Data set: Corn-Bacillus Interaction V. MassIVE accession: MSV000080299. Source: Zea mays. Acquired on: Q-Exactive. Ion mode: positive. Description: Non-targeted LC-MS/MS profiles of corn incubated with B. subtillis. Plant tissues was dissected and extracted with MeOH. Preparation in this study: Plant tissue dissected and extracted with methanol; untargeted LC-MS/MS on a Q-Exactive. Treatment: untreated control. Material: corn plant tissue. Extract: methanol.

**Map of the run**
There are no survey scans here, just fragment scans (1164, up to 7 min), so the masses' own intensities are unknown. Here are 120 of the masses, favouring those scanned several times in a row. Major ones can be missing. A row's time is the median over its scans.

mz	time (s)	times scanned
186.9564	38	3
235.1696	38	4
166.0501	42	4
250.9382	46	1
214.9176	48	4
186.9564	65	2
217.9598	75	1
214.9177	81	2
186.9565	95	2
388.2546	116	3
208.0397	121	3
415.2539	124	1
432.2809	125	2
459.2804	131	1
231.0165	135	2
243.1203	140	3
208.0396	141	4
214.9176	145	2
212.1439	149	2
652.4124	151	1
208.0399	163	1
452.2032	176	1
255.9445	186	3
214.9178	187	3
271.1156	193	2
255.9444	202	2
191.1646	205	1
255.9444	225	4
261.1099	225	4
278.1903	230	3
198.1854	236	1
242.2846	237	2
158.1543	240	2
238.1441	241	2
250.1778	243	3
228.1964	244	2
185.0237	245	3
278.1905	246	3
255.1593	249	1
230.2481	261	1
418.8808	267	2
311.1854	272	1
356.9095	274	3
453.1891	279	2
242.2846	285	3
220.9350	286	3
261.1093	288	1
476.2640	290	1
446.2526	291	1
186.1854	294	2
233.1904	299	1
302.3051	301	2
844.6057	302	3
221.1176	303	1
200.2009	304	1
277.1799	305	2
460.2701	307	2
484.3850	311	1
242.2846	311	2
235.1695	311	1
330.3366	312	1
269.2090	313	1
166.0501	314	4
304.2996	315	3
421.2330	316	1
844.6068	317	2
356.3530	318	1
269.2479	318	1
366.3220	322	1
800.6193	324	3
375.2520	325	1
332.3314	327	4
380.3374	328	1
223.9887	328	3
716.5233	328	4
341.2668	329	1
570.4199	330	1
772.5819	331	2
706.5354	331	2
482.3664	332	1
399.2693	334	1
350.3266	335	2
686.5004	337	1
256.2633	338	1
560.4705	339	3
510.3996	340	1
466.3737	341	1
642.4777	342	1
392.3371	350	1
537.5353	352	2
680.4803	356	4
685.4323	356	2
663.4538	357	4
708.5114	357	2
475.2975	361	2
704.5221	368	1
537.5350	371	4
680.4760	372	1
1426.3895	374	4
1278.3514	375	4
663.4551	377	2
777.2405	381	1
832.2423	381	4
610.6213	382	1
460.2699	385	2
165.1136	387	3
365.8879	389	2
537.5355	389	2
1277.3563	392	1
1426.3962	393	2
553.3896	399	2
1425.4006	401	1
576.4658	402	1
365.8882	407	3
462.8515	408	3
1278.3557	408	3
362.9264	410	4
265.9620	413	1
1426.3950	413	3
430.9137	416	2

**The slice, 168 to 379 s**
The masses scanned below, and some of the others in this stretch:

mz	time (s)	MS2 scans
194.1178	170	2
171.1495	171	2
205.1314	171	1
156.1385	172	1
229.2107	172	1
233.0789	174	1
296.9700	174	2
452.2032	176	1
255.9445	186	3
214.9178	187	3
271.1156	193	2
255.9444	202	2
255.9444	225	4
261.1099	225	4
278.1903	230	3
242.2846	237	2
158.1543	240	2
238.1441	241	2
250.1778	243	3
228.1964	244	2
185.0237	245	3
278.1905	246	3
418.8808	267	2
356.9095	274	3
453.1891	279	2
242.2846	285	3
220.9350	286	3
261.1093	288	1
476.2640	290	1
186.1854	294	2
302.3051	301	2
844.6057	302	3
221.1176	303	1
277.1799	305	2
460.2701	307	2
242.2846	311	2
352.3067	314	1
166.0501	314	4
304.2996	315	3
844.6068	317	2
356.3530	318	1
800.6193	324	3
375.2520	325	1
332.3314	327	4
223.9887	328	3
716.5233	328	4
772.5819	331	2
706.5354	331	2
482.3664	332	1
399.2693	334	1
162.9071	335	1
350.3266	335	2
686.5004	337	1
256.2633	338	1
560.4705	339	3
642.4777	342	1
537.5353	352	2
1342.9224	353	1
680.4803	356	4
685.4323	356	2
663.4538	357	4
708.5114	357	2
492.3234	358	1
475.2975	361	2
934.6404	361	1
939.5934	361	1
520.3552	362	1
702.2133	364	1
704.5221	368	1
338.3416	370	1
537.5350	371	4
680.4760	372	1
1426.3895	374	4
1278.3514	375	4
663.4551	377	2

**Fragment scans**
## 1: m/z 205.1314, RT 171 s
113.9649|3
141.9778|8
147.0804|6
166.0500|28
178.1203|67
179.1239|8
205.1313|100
Ion formula probably C10H18N2NaO+.
Annotated peaks: 205.1313 = C10H18N2NaO+ (precursor) | 178.1203 = C9H17NNaO+ (loss of HCN)

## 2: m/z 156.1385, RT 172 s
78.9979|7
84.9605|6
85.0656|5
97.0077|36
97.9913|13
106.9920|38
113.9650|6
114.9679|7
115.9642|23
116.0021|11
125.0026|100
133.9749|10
Ion formula probably C9H18NO+. Possibly formed in the source. Much of the strong signal is not assigned to this ion.

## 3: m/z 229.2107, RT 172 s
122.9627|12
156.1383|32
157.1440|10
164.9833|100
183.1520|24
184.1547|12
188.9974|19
Ion formula probably C12H26N3O+. The selected precursor is its M+1 isotope peak.

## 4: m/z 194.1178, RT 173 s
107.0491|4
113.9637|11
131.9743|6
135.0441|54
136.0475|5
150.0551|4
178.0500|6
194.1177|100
Ion formula probably C11H16NO2+.
Annotated peaks: 194.1177 = C11H16NO2+ (precursor) | 150.0551 = C8H8NO2+ (loss of C3H8) | 135.0441 = C8H7O2+ (loss of C3H9N) | 107.0491 = C7H7O+ (loss of C4H9NO)

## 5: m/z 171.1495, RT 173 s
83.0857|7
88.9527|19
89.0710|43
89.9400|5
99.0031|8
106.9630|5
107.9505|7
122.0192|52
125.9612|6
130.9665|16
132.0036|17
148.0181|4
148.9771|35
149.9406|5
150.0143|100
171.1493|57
Ion formula probably C9H19N2O+. The call may need more than this one scan. Much of the strong signal is not assigned to this ion.

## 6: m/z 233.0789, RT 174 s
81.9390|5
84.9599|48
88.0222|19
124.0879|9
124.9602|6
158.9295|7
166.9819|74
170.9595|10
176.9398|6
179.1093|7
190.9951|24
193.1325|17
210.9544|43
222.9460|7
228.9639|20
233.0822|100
Likely inorganic or metal-containing ion. A better scan would help confirm this.

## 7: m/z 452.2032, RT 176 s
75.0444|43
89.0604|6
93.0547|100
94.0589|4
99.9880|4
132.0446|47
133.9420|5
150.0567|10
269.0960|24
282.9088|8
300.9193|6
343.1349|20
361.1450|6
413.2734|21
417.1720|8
Ion C21H30N3O8+, likely [M+NH4]+ of C21H26N2O8; structure open.
Annotated peaks: 132.0446 = C8H6NO+ | 93.0547 = C3H9O3+ | 89.0604 = C4H9O2+ | 75.0444 = C3H7O2+
Ranked candidates for C21H26N2O8 [M+NH4]+: 0.19 O=C(Nc1ccc(Cc2ccc(NC(=O)OCC(O)CO)cc2)cc1)OCC(O)CO (in silico) | 0.81 none of these

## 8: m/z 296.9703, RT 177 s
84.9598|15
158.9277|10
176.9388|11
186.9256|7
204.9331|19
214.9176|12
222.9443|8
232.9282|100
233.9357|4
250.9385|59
Likely inorganic or metal-containing ion.

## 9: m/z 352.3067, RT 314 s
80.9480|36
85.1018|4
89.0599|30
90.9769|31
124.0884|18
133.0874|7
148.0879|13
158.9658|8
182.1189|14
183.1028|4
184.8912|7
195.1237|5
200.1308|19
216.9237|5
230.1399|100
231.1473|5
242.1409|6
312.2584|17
The ion is C18H42NO5+. A better scan would help confirm this. Much of the strong signal is not assigned to this ion.

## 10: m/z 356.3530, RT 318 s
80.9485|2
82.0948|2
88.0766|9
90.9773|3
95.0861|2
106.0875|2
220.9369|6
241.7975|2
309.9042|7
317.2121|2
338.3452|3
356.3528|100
Ion formula probably C22H46NO2+.

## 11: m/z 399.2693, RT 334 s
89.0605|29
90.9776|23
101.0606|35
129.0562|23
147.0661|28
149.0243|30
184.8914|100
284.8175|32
Unknown.

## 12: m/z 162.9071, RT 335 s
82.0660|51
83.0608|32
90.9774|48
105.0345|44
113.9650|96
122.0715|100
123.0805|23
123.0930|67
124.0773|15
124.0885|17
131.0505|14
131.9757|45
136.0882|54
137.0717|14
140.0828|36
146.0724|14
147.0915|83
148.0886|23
Unknown.

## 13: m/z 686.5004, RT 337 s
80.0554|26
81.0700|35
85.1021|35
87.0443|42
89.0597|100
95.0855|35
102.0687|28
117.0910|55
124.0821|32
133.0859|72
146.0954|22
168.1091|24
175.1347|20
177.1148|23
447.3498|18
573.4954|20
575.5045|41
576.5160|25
No annotation.

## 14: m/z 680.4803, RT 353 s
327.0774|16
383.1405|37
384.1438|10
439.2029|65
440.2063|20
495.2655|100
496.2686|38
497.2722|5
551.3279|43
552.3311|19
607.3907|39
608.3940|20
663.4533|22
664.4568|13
[M+NH4]+ of C42H63O4P, probably Tris(2,4-di-tert-butylphenyl)phosphate, CC(C)(C)c1ccc(OP(=O)(Oc2ccc(C(C)(C)C)cc2C(C)(C)C)Oc2ccc(C(C)(C)C)cc2C(C)(C)C)c(C(C)(C)C)c1. Likely class: Organic phosphoric acids and derivatives.
Annotated peaks: 663.4533 = C42H64O4P+ (loss of NH3) | 607.3907 = C38H56O4P+ (loss of C4H11N) | 551.3279 = C34H48O4P+ | 495.2655 = C30H40O4P+ | 439.2029 = C26H32O4P+ | 383.1405 = C22H24O4P+ | 327.0774 = C18H16O4P+
Ranked candidates for C42H63O4P [M+NH4]+: 0.86 Tris(2,4-di-tert-butylphenyl)phosphate, CC(C)(C)c1ccc(OP(=O)(Oc2ccc(C(C)(C)C)cc2C(C)(C)C)Oc2ccc(C(C)(C)C)cc2C(C)(C)C)c(C(C)(C)C)c1 | 0.14 none of these

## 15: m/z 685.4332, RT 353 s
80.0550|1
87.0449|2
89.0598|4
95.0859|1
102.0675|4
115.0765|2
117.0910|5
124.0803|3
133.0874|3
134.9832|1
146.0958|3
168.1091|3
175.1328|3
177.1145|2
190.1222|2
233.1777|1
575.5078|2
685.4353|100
Elutes with scan 14, and the two masses fit one molecule, C42H63O4P, as [M+NH4]+ there and [M+Na]+ here. From this scan alone: Unassigned.

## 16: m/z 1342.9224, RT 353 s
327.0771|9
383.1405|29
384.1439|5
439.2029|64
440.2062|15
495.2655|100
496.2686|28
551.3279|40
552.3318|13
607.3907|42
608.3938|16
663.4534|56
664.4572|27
Appears at about the same time as scan 14, and the two masses fit one molecule, C42H63O4P, as [M+NH4]+ there and [2M+NH4]+ here. The ion is then C84H130NO8P2+.

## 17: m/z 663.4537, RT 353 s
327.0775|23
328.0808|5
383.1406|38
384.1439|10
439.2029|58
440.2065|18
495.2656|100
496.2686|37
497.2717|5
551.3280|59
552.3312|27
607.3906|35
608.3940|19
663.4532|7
Elutes with scan 14, and the two masses fit one molecule, C42H63O4P, as [M+NH4]+ there and [M+H]+ here. Neutral formula C42H63O4P ([M+H]+); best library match Tris(2,4-di-tert-butylphenyl)phosphate, SMILES CC(C)(C)c1ccc(OP(=O)(Oc2ccc(C(C)(C)C)cc2C(C)(C)C)Oc2ccc(C(C)(C)C)cc2C(C)(C)C)c(C(C)(C)C)c1. (Organic phosphoric acids and derivatives).
Annotated peaks: 663.4532 = C42H64O4P+ (precursor) | 607.3906 = C38H56O4P+ (loss of C4H8) | 551.3280 = C34H48O4P+ | 495.2656 = C30H40O4P+ | 439.2029 = C26H32O4P+ | 383.1406 = C22H24O4P+ | 327.0775 = C18H16O4P+

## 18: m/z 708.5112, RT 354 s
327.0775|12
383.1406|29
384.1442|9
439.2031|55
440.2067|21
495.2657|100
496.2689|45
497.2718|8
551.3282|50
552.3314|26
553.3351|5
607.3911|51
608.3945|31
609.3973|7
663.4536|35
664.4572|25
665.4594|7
Neutral losses: C2H7N to 663.4536. Candidate ion formulas, none certain: C37H76NO7P2+, score 0.13.

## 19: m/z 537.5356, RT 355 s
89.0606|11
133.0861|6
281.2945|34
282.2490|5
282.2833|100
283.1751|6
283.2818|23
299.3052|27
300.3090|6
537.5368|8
The ion is C34H69N2O2+. A better scan would help confirm this. Much of the strong signal is not assigned to this ion.

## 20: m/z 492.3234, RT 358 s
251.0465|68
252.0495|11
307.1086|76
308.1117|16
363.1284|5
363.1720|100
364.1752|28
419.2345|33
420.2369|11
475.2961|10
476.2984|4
[M+NH4]+ of C28H43O4P; best candidate, uncertain: bis(2,4-ditert-butylphenyl) hydrogen phosphate, CC(C)(C)c1ccc(OP(=O)(O)Oc2ccc(C(C)(C)C)cc2C(C)(C)C)c(C(C)(C)C)c1.
Annotated peaks: 475.2961 = C28H44O4P+ (loss of NH3) | 419.2345 = C24H36O4P+ (loss of C4H11N) | 363.1720 = C20H28O4P+ | 307.1086 = C16H20O4P+ | 251.0465 = C12H12O4P+
Ranked candidates for C28H43O4P [M+NH4]+: 0.63 bis(2,4-ditert-butylphenyl) hydrogen phosphate, CC(C)(C)c1ccc(OP(=O)(O)Oc2ccc(C(C)(C)C)cc2C(C)(C)C)c(C(C)(C)C)c1 | 0.04 bis(2,6-ditert-butylphenyl) hydrogen phosphate, CC(C)(C)c1cccc(C(C)(C)C)c1OP(=O)(O)Oc1c(C(C)(C)C)cccc1C(C)(C)C | 0.03 bis(3,5-ditert-butylphenyl) hydrogen phosphate, CC(C)(C)c1cc(OP(=O)(O)Oc2cc(C(C)(C)C)cc(C(C)(C)C)c2)cc(C(C)(C)C)c1 | 0.30 none of these

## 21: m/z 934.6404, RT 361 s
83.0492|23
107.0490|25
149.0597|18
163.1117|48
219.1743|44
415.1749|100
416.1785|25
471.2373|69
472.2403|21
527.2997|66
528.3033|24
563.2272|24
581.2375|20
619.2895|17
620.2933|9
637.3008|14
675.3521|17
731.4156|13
[M+NH4]+ of C56H84O10, probably CC(C)(C)c1cc(CCC(=O)OCC(CO)(COC(=O)CCc2cc(C(C)(C)C)c(O)c(C(C)(C)C)c2)COC(=O)CCc2cc(C(C)(C)C)c(O)c(C(C)(C)C)c2)cc(C(C)(C)C)c1O.
Annotated peaks: 637.3008 = C36H45O10+ | 581.2375 = C32H37O10+ | 527.2997 = C31H43O7+ | 471.2373 = C27H35O7+ | 415.1749 = C23H27O7+ | 219.1743 = C15H23O+ from *Cc1cc(C(C)(C)C)c(O)c(C(C)(C)C)c1 | 163.1117 = C11H15O+ | 149.0597 = C9H9O2+ | 107.0490 = C7H7O+ hydroxybenzyl | 83.0492 = C5H7O+
Ranked candidates for C56H84O10 [M+NH4]+: 0.75 CC(C)(C)c1cc(CCC(=O)OCC(CO)(COC(=O)CCc2cc(C(C)(C)C)c(O)c(C(C)(C)C)c2)COC(=O)CCc2cc(C(C)(C)C)c(O)c(C(C)(C)C)c2)cc(C(C)(C)C)c1O | 0.25 none of these

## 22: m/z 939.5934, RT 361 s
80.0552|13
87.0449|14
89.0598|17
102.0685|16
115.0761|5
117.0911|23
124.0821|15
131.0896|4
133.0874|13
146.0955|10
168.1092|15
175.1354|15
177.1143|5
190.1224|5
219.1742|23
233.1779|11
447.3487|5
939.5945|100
Appears at about the same time as scan 21, and together they fit one molecule, C56H84O10, as [M+NH4]+ there and [M+Na]+ here. The ion is then C56H84NaO10+.

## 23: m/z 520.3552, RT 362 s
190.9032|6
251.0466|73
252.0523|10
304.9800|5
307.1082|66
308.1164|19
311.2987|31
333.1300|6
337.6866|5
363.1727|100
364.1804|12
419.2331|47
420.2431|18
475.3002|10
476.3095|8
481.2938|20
[M+NH4]+ of C30H47O4P; best candidate, uncertain: bis(2,4-ditert-butylphenyl) ethyl phosphate, CCOP(=O)(Oc1ccc(C(C)(C)C)cc1C(C)(C)C)Oc1ccc(C(C)(C)C)cc1C(C)(C)C.
Annotated peaks: 420.2431 = C24H37O4P+• | 419.2331 = C24H36O4P+ | 364.1804 = C20H29O4P+• | 363.1727 = C20H28O4P+ | 308.1164 = C16H21O4P+• | 307.1082 = C16H20O4P+ | 251.0466 = C12H12O4P+
Ranked candidates for C30H47O4P [M+NH4]+: 0.65 bis(2,4-ditert-butylphenyl) ethyl phosphate, CCOP(=O)(Oc1ccc(C(C)(C)C)cc1C(C)(C)C)Oc1ccc(C(C)(C)C)cc1C(C)(C)C | 0.35 none of these

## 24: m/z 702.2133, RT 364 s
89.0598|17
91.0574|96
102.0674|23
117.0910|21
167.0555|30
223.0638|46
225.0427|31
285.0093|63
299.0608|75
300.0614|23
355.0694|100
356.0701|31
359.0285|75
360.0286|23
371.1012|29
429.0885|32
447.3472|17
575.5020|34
Likely siloxane background ion.

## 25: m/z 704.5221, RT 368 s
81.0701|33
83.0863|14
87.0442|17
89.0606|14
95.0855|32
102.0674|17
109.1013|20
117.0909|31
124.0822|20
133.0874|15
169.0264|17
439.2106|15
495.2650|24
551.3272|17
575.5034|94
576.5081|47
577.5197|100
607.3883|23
Ion formula probably C38H75NO8P+.
Annotated peaks: 577.5197 = C37H69O4+ | 576.5081 = C33H71NO4P+ | 575.5034 = C37H67O4+ | 169.0264 = C4H10O5P+ | 117.0909 = C6H13O2+ | 109.1013 = C8H13+ | 95.0855 = C7H11+ | 87.0442 = C4H7O2+ | 83.0863 = C6H11+ | 81.0701 = C6H9+

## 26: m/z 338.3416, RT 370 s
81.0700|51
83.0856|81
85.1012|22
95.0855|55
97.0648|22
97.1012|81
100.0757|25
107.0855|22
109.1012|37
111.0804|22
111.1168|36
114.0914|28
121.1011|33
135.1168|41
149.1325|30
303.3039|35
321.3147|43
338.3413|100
Ion C22H44NO+, likely [M+H]+ of C22H43NO; structure open.
Annotated peaks: 338.3413 = C22H44NO+ (precursor) | 321.3147 = C22H41O+ (loss of NH3) | 303.3039 = C22H39+ (loss of H2O + NH3) | 149.1325 = C11H17+ | 135.1168 = C10H15+ | 121.1011 = C9H13+ | 114.0914 = C6H12NO+ | 111.1168 = C8H15+ | 111.0804 = C7H11O+ | 109.1012 = C8H13+ | 107.0855 = C8H11+ | 100.0757 = C5H10NO+ | 97.1012 = C7H13+ | 97.0648 = C6H9O+ | 95.0855 = C7H11+ | 85.1012 = C6H13+ | 83.0856 = C6H11+ | 81.0700 = C6H9+

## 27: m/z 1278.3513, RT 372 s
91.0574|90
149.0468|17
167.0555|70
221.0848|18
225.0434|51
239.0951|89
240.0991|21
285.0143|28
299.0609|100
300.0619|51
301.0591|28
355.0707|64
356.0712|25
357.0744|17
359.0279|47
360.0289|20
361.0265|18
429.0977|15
Likely siloxane background ion.

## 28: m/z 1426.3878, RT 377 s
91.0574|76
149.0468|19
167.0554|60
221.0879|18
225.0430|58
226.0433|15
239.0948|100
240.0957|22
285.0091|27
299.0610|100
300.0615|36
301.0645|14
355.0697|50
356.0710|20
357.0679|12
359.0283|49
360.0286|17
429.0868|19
Likely siloxane background ion.

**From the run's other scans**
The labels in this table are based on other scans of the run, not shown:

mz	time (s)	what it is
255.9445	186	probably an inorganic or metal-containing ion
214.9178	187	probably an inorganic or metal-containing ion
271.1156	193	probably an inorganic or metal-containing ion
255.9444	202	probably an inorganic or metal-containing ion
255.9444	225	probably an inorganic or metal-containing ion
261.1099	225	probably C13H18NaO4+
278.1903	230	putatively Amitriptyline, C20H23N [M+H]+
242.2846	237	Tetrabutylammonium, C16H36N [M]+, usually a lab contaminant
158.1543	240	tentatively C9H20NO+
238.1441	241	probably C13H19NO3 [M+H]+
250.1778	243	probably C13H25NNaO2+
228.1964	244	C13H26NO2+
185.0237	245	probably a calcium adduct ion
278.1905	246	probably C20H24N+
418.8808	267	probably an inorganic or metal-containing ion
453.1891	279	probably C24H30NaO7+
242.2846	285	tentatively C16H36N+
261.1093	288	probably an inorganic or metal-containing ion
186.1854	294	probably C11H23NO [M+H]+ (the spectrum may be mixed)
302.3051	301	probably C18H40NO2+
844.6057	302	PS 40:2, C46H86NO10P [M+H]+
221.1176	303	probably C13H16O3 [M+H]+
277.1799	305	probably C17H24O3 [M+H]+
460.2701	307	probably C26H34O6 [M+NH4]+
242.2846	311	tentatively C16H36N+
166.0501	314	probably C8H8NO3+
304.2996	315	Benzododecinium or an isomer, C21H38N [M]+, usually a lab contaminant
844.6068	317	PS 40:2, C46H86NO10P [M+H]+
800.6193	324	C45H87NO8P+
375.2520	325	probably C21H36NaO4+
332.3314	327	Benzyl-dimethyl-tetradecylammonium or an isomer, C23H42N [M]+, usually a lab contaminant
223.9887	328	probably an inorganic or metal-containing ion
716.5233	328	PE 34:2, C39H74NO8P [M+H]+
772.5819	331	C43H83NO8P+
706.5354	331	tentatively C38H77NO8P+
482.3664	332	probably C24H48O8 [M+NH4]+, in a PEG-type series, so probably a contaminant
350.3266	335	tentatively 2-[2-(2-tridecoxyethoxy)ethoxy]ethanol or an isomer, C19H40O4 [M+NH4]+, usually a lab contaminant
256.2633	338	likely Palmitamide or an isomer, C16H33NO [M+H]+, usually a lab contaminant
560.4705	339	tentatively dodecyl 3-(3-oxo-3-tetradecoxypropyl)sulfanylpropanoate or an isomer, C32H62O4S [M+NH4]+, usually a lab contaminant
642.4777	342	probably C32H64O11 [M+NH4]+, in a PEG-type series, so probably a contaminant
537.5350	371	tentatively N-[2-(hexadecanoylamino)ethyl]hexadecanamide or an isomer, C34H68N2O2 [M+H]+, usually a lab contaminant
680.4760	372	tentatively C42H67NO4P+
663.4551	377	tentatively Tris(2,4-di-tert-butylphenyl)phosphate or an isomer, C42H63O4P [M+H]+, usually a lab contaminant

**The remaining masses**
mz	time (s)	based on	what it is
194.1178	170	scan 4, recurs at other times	tentatively C11H16NO2+ (perhaps background, or a peak's tail)
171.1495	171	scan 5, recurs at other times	tentatively C9H19N2O+ (the spectrum may be mixed) (perhaps background, or a peak's tail)
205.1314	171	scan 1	tentatively C10H18N2NaO+
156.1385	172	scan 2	tentatively C9H18NO+ (the spectrum may be mixed)
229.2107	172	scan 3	perhaps an isotope peak of C12H26N3O+
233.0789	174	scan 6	probably an inorganic or metal-containing ion
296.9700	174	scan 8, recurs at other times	probably an inorganic or metal-containing ion (perhaps background, or a peak's tail)
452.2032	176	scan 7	probably C21H26N2O8 [M+NH4]+
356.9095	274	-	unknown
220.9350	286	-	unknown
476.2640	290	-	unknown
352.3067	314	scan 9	probably C18H42NO5+ (the spectrum may be mixed)
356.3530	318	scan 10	tentatively C22H46NO2+
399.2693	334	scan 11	unknown
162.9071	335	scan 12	unknown
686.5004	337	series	likely an ethoxylated polymer, in a series 44.026 Da apart in neutral mass
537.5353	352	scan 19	probably C34H69N2O2+ (the spectrum may be mixed)
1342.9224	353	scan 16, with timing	probably [2M+NH4]+ of the molecule that gives 663.4538 (putatively Tris(2,4-di-tert-butylphenyl)phosphate), usually a lab contaminant
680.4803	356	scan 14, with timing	probably [M+NH4]+ of the molecule that gives 663.4538 (putatively Tris(2,4-di-tert-butylphenyl)phosphate), usually a lab contaminant
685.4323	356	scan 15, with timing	probably [M+Na]+ of the molecule that gives 663.4538 (putatively Tris(2,4-di-tert-butylphenyl)phosphate), usually a lab contaminant
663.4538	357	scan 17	putatively Tris(2,4-di-tert-butylphenyl)phosphate, C42H63O4P [M+H]+, usually a lab contaminant
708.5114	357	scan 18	unknown
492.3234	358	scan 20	tentatively bis(2,4-ditert-butylphenyl) hydrogen phosphate, C28H43O4P [M+NH4]+, usually a lab contaminant
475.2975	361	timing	probably [M+H]+ of the molecule that gives 492.3234 (C28H43O4P), usually a lab contaminant
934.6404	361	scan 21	likely CC(C)(C)c1cc(CCC(=O)OCC(CO)(COC(=O)CCc2cc(C(C)(C)C)c(O)c(C(C)(C)C)c2)COC(=O)CCc2cc(C(C)(C)C)c(O)c(C(C)(C)C)c2)cc(C(C)(C)C)c1O, C56H84O10 [M+NH4]+, usually a lab contaminant
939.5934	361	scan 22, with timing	probably [M+Na]+ of the molecule that gives 934.6404 (C56H84O10), usually a lab contaminant
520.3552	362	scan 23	tentatively bis(2,4-ditert-butylphenyl) ethyl phosphate, C30H47O4P [M+NH4]+, usually a lab contaminant
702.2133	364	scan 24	probably a siloxane background ion
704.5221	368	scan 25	tentatively C38H75NO8P+
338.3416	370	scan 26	probably C22H43NO [M+H]+
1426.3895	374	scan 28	probably a siloxane background ion
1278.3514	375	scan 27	probably a siloxane background ion

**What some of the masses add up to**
- At 357 s, 4 masses probably come from one molecule, putatively Tris(2,4-di-tert-butylphenyl)phosphate (C42H63O4P), usually a lab contaminant: 663.4538 [M+H]+, 685.4323 [M+Na]+, 680.4803 [M+NH4]+ and 1342.9224 [2M+NH4]+.
- At 358 s, 2 masses probably come from one molecule, tentatively bis(2,4-ditert-butylphenyl) hydrogen phosphate (C28H43O4P), usually a lab contaminant: 492.3234 [M+NH4]+ and 475.2975 [M+H]+.
- At 361 s, 2 masses probably come from one molecule, likely CC(C)(C)c1cc(CCC(=O)OCC(CO)(COC(=O)CCc2cc(C(C)(C)C)c(O)c(C(C)(C)C)c2)COC(=O)CCc2cc(C(C)(C)C)c(O)c(C(C)(C)C)c2)cc(C(C)(C)C)c1O (C56H84O10), usually a lab contaminant: 934.6404 [M+NH4]+ and 939.5934 [M+Na]+.